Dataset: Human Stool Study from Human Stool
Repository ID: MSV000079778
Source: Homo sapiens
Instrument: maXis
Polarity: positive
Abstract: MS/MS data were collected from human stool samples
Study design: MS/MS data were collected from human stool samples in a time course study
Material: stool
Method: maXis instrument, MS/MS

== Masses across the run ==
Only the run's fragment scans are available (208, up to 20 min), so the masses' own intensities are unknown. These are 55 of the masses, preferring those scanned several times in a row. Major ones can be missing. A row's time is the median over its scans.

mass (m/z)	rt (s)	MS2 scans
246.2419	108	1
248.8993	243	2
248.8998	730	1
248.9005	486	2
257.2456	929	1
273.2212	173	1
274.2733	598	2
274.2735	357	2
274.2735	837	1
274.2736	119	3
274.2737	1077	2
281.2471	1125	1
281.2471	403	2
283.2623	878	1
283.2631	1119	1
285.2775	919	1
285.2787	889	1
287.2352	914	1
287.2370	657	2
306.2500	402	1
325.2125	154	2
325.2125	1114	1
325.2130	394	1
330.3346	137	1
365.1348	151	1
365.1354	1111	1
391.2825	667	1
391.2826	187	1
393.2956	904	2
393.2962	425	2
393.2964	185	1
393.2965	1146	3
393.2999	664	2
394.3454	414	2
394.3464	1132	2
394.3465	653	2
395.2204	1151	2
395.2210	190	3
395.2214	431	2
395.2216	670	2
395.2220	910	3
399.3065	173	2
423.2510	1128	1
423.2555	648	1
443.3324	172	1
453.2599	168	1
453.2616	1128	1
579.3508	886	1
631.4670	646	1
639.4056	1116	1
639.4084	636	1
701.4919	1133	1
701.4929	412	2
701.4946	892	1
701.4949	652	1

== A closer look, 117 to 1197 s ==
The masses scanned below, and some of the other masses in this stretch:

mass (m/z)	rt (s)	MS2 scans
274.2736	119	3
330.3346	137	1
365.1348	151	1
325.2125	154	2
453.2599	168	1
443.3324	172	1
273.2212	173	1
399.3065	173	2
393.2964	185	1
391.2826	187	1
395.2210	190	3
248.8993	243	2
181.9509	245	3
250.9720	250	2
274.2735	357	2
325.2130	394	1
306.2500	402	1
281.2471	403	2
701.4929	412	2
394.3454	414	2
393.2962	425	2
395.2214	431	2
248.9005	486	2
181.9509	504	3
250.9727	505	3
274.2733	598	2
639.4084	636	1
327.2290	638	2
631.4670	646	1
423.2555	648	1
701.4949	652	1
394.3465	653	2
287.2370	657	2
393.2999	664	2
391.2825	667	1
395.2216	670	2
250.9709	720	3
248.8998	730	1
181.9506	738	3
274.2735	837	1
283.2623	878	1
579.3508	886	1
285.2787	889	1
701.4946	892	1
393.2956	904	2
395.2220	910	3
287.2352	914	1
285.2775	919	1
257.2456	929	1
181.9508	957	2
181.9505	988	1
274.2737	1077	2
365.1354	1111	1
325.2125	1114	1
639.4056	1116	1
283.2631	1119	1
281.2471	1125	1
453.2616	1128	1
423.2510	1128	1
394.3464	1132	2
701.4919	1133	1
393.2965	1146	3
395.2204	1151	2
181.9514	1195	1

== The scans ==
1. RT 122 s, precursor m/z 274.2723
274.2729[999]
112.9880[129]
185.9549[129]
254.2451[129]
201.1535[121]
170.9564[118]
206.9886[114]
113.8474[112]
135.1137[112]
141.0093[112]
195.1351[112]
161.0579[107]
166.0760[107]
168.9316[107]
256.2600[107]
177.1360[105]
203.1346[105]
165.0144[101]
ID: Ion formula probably C16H36NO2+. A better scan would help confirm this. Much of the strong signal is not assigned to this ion.

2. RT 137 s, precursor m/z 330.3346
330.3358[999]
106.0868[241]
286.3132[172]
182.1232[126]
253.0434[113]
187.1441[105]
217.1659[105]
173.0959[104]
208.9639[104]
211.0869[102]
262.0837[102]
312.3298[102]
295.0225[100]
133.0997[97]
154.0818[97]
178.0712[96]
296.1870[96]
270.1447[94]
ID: Ion formula probably C20H44NO2+. A better scan would help confirm this.

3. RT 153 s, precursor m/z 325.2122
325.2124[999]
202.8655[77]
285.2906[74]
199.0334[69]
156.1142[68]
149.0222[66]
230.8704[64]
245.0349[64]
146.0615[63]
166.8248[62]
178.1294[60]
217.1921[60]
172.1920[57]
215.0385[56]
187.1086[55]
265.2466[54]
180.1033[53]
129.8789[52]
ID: Ion formula C20H30NaO2+; adduct and structure open. Another ion of the same compound would help confirm this.

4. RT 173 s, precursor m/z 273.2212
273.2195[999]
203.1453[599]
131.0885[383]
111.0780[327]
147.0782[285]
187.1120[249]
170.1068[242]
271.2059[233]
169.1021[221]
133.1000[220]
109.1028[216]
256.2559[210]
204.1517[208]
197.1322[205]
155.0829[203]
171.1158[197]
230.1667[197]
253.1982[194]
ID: Ion formula probably C19H29O+. Much of the strong signal is not assigned to this ion.

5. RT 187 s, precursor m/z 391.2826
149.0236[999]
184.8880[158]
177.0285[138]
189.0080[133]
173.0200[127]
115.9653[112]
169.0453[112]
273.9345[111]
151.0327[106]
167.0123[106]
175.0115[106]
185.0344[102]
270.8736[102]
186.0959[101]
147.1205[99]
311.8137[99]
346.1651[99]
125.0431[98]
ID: Ion formula probably C24H39O4+. Much of the strong signal is not assigned to this ion.

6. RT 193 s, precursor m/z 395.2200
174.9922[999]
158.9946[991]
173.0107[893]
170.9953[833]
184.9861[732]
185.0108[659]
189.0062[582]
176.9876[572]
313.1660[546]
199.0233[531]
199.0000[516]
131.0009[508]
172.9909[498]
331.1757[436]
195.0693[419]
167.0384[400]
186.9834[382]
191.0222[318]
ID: Reads as metal adduct ion. A better scan would help confirm this.

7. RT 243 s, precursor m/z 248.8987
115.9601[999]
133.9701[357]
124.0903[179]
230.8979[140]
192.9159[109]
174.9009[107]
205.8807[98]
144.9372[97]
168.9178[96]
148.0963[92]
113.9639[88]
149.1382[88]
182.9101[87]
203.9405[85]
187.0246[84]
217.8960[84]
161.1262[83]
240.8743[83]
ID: No confident match or formula.

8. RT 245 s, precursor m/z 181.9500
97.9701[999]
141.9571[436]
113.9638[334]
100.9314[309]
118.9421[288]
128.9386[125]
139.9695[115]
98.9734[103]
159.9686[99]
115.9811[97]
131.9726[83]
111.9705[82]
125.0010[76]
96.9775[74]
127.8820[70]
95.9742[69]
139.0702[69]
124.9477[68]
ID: Reads as inorganic or metal-containing ion.

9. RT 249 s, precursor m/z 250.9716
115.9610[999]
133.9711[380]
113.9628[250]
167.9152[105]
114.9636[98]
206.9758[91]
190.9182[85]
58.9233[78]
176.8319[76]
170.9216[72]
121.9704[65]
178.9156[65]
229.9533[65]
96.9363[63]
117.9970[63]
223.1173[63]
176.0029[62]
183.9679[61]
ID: Formula candidates: C7H8ClN2O2S2+, score 0.18.

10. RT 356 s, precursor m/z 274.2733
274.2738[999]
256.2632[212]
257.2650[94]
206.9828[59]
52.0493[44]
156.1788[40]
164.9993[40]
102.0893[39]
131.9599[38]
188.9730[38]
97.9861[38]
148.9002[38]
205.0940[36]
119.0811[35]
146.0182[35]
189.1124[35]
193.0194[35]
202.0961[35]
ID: Ion formula probably C16H36NO2+.

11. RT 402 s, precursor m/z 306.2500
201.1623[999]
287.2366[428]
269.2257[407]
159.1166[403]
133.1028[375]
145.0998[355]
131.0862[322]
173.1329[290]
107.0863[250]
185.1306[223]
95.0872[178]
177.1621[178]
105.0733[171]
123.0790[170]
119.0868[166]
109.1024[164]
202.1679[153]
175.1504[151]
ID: Ion formula probably C20H33O2+. The selected precursor is its M+1 isotope peak.

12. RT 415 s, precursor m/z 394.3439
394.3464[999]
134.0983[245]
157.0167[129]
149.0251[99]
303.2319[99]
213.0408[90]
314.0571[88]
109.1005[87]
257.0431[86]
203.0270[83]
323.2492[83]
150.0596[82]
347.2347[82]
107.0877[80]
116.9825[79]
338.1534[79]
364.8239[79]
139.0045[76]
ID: Ion formula probably C28H44N+. A better scan would help confirm this.

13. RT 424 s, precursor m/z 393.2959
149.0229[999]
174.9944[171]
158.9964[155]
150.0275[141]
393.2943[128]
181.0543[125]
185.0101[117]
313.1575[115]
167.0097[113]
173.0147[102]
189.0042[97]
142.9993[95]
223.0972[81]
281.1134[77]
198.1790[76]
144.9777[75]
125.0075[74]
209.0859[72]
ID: Ion formula probably C22H42NaO4+. A better scan would help confirm this.

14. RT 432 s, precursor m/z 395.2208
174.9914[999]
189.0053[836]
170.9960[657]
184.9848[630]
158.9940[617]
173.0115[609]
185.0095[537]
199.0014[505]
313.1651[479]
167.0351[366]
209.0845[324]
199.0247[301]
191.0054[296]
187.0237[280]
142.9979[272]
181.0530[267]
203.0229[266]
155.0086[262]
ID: Reads as metal adduct ion. A better scan would help confirm this.

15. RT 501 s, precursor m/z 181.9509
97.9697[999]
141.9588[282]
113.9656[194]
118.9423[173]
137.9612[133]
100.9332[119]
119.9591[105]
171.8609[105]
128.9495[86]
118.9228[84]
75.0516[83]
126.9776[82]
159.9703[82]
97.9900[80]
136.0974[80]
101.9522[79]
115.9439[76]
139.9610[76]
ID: Reads as inorganic or metal-containing ion. A better scan would help confirm this.

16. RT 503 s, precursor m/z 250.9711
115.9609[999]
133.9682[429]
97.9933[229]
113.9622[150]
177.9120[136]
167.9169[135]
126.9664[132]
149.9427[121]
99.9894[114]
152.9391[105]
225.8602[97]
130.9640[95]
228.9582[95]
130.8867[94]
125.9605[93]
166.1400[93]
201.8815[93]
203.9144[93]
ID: Formula candidates: C7H8ClN2O2S2+, score 0.19.

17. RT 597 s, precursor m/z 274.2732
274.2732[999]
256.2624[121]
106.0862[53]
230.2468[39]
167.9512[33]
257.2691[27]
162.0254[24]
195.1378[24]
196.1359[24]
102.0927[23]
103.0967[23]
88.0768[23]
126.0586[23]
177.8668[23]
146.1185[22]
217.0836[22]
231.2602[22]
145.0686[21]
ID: Ion formula probably C16H36NO2+.

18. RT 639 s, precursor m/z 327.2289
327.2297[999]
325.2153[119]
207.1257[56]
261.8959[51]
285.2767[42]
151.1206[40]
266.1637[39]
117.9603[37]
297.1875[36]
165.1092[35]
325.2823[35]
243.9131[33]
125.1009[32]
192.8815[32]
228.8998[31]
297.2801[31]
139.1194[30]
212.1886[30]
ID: Ion formula probably C20H32NaO2+. Another ion of the same compound would help confirm this.

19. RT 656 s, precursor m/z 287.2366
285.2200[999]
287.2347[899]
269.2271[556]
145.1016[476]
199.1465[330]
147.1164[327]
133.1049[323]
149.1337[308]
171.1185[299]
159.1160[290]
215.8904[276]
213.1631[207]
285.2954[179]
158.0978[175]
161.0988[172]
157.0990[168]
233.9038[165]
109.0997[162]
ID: Ion formula C20H31O+; adduct and structure open.

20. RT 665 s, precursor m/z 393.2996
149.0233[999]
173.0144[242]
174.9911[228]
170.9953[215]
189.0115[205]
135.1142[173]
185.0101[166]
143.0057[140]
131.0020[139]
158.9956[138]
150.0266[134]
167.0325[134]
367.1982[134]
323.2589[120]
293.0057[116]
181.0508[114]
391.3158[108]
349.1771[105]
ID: Ion formula probably C24H41O4+. Much of the strong signal is not assigned to this ion.

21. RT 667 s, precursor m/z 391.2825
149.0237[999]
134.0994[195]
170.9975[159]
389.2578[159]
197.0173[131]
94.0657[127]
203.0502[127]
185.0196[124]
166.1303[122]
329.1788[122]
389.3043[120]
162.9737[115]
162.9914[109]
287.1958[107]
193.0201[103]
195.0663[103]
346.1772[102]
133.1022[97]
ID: Ion formula probably C24H39O4+. Much of the strong signal is not assigned to this ion.

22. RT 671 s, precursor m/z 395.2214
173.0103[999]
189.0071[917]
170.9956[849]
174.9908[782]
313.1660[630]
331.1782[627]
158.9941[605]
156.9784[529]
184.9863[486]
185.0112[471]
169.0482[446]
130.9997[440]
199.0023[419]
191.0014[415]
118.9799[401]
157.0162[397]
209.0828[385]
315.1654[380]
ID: Reads as metal adduct ion. A better scan would help confirm this.

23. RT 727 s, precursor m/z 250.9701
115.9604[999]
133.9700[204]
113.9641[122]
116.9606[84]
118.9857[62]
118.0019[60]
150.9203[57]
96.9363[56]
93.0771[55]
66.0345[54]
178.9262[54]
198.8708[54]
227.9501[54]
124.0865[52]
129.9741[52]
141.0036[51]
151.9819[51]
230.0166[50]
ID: Formula candidates: C7H8ClN2O2S2+, score 0.16.

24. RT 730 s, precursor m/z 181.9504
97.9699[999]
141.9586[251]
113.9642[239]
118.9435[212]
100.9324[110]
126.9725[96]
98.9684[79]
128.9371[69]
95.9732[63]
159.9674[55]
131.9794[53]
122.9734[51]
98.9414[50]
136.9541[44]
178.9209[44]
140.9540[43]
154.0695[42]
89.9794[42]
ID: Reads as inorganic or metal-containing ion.

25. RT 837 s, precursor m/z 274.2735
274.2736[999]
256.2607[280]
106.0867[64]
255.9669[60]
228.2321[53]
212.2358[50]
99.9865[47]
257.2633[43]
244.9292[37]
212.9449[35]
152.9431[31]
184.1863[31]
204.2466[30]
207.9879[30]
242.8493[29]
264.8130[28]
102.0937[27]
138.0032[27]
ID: Ion formula probably C16H36NO2+.
Assigned peaks:
274.2736 C16H36NO2+ precursor
256.2607 C16H34NO+ (H2O lost)
228.2321 C14H30NO+ (C2H6O lost)
212.2358 C14H30N+ (C2H6O2 lost)
106.0867 C4H12NO2+ (C12H24 lost)

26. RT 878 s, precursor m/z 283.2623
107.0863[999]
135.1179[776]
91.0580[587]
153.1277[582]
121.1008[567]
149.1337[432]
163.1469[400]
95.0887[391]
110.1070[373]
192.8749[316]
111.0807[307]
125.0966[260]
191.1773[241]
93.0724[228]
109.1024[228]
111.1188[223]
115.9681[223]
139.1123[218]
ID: Ion formula C18H35O2+; adduct and structure open. Much of the strong signal is not assigned to this ion.

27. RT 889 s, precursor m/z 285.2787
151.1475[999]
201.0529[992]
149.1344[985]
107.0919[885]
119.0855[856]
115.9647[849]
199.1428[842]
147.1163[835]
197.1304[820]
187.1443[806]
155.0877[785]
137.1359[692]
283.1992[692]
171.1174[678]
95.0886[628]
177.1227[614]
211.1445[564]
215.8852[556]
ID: Ion formula probably C18H37O2+. Much of the strong signal is not assigned to this ion.

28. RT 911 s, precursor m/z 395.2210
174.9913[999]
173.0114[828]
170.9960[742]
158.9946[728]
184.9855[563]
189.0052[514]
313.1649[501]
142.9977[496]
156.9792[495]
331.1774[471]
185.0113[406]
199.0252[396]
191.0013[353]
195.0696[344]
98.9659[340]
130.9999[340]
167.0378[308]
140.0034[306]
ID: Reads as metal adduct ion. A better scan would help confirm this.

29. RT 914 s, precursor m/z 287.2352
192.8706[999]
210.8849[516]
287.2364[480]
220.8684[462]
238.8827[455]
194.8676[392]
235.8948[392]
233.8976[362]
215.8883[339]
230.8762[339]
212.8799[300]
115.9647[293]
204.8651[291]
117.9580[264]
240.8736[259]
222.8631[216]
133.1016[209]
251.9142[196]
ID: Not annotated.

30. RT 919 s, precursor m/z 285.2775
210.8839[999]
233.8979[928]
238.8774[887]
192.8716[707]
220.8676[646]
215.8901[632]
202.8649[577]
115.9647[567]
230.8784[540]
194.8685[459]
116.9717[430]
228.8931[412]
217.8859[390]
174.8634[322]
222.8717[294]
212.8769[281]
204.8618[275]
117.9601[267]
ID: Reads as inorganic or metal-containing ion. A better scan would help confirm this.

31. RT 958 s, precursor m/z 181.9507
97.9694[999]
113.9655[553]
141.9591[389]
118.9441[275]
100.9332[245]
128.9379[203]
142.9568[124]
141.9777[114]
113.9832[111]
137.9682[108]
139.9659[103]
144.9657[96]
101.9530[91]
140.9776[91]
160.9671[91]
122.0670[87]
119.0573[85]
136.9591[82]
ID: Reads as inorganic or metal-containing ion.

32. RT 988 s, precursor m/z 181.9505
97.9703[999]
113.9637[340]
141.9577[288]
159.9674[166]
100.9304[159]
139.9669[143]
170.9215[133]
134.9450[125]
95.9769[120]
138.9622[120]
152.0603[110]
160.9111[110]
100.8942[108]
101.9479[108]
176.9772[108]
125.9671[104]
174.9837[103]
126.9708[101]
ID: Reads as inorganic or metal-containing ion.

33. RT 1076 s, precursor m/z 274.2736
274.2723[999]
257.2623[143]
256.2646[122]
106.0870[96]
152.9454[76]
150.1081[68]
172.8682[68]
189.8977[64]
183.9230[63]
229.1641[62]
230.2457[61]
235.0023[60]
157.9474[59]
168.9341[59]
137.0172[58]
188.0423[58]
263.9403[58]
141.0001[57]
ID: Ion formula probably C16H36NO2+.

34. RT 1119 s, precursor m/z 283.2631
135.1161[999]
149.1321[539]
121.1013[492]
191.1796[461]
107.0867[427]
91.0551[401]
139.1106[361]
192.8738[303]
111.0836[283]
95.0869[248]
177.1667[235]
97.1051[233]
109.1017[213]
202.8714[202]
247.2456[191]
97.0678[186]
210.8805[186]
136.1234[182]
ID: Ion formula C18H35O2+; adduct and structure open. Much of the strong signal is not assigned to this ion.

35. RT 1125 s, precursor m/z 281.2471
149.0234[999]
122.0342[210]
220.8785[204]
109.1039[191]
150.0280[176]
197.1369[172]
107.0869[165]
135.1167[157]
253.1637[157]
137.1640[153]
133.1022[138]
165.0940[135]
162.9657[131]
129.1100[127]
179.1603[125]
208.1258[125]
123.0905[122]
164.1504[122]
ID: By mass alone: 107.0869 C8H11+.

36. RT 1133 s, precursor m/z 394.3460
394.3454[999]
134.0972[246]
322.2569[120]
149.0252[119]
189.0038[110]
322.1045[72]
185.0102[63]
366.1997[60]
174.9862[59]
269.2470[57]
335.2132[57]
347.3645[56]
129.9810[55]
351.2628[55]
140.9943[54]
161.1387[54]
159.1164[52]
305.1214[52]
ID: Likely DODPA, CC(C)(C)CC(C)(C)c1ccc(Nc2ccc(C(C)(C)CC(C)(C)C)cc2)cc1 (C28H43N, [M+H]+).

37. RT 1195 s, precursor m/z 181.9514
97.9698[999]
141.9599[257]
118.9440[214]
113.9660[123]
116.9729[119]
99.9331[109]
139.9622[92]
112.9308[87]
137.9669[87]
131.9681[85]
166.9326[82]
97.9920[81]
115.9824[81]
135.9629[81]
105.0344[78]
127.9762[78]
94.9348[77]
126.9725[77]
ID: Reads as inorganic or metal-containing ion. A better scan would help confirm this.

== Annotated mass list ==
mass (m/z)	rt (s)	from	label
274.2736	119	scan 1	tentatively C16H36NO2+ (the spectrum may be mixed)
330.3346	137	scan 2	tentatively C20H44NO2+
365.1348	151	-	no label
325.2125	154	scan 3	probably C20H30NaO2+
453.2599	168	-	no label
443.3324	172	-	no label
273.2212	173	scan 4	tentatively C19H29O+ (the spectrum may be mixed)
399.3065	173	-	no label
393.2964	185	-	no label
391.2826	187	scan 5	tentatively C24H39O4+ (the spectrum may be mixed)
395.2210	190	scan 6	probably a metal adduct ion
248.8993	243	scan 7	no label
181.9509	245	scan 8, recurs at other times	probably an inorganic or metal-containing ion (perhaps background, or a peak's tail)
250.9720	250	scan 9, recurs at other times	no label (perhaps background, or a peak's tail)
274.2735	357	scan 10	tentatively C16H36NO2+
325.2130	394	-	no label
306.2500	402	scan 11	perhaps an isotope peak of C20H33O2+
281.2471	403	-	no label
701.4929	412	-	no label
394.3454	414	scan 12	tentatively C28H44N+
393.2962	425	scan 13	tentatively C22H42NaO4+
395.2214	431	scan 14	probably a metal adduct ion
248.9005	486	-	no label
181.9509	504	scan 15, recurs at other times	probably an inorganic or metal-containing ion (perhaps background, or a peak's tail)
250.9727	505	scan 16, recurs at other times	no label (perhaps background, or a peak's tail)
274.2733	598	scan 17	tentatively C16H36NO2+
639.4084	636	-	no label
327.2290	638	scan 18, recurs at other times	tentatively C20H32NaO2+ (perhaps background, or a peak's tail)
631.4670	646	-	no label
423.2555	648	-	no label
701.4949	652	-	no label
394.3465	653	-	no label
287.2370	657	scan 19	probably C20H31O+
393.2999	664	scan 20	tentatively C24H41O4+ (the spectrum may be mixed)
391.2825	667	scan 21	tentatively C24H39O4+ (the spectrum may be mixed)
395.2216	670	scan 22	probably a metal adduct ion
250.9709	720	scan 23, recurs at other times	no label (perhaps background, or a peak's tail)
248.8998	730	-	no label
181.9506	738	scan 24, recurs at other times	probably an inorganic or metal-containing ion (perhaps background, or a peak's tail)
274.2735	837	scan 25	tentatively C16H36NO2+
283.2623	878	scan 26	probably C18H35O2+ (the spectrum may be mixed)
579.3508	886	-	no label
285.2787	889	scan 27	tentatively C18H37O2+ (the spectrum may be mixed)
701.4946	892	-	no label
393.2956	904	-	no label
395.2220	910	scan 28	probably a metal adduct ion
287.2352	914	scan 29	no label
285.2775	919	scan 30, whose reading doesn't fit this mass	no label
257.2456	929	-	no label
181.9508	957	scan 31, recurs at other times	probably an inorganic or metal-containing ion (perhaps background, or a peak's tail)
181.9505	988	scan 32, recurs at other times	probably an inorganic or metal-containing ion (perhaps background, or a peak's tail)
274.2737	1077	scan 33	tentatively C16H36NO2+
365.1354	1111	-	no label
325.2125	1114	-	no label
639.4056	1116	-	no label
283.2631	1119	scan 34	probably C18H35O2+ (the spectrum may be mixed)
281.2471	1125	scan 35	no label
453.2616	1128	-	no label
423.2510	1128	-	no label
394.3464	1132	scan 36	likely DODPA, C28H43N [M+H]+, usually a lab contaminant
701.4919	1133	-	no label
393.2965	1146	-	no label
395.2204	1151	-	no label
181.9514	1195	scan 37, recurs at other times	probably an inorganic or metal-containing ion (perhaps background, or a peak's tail)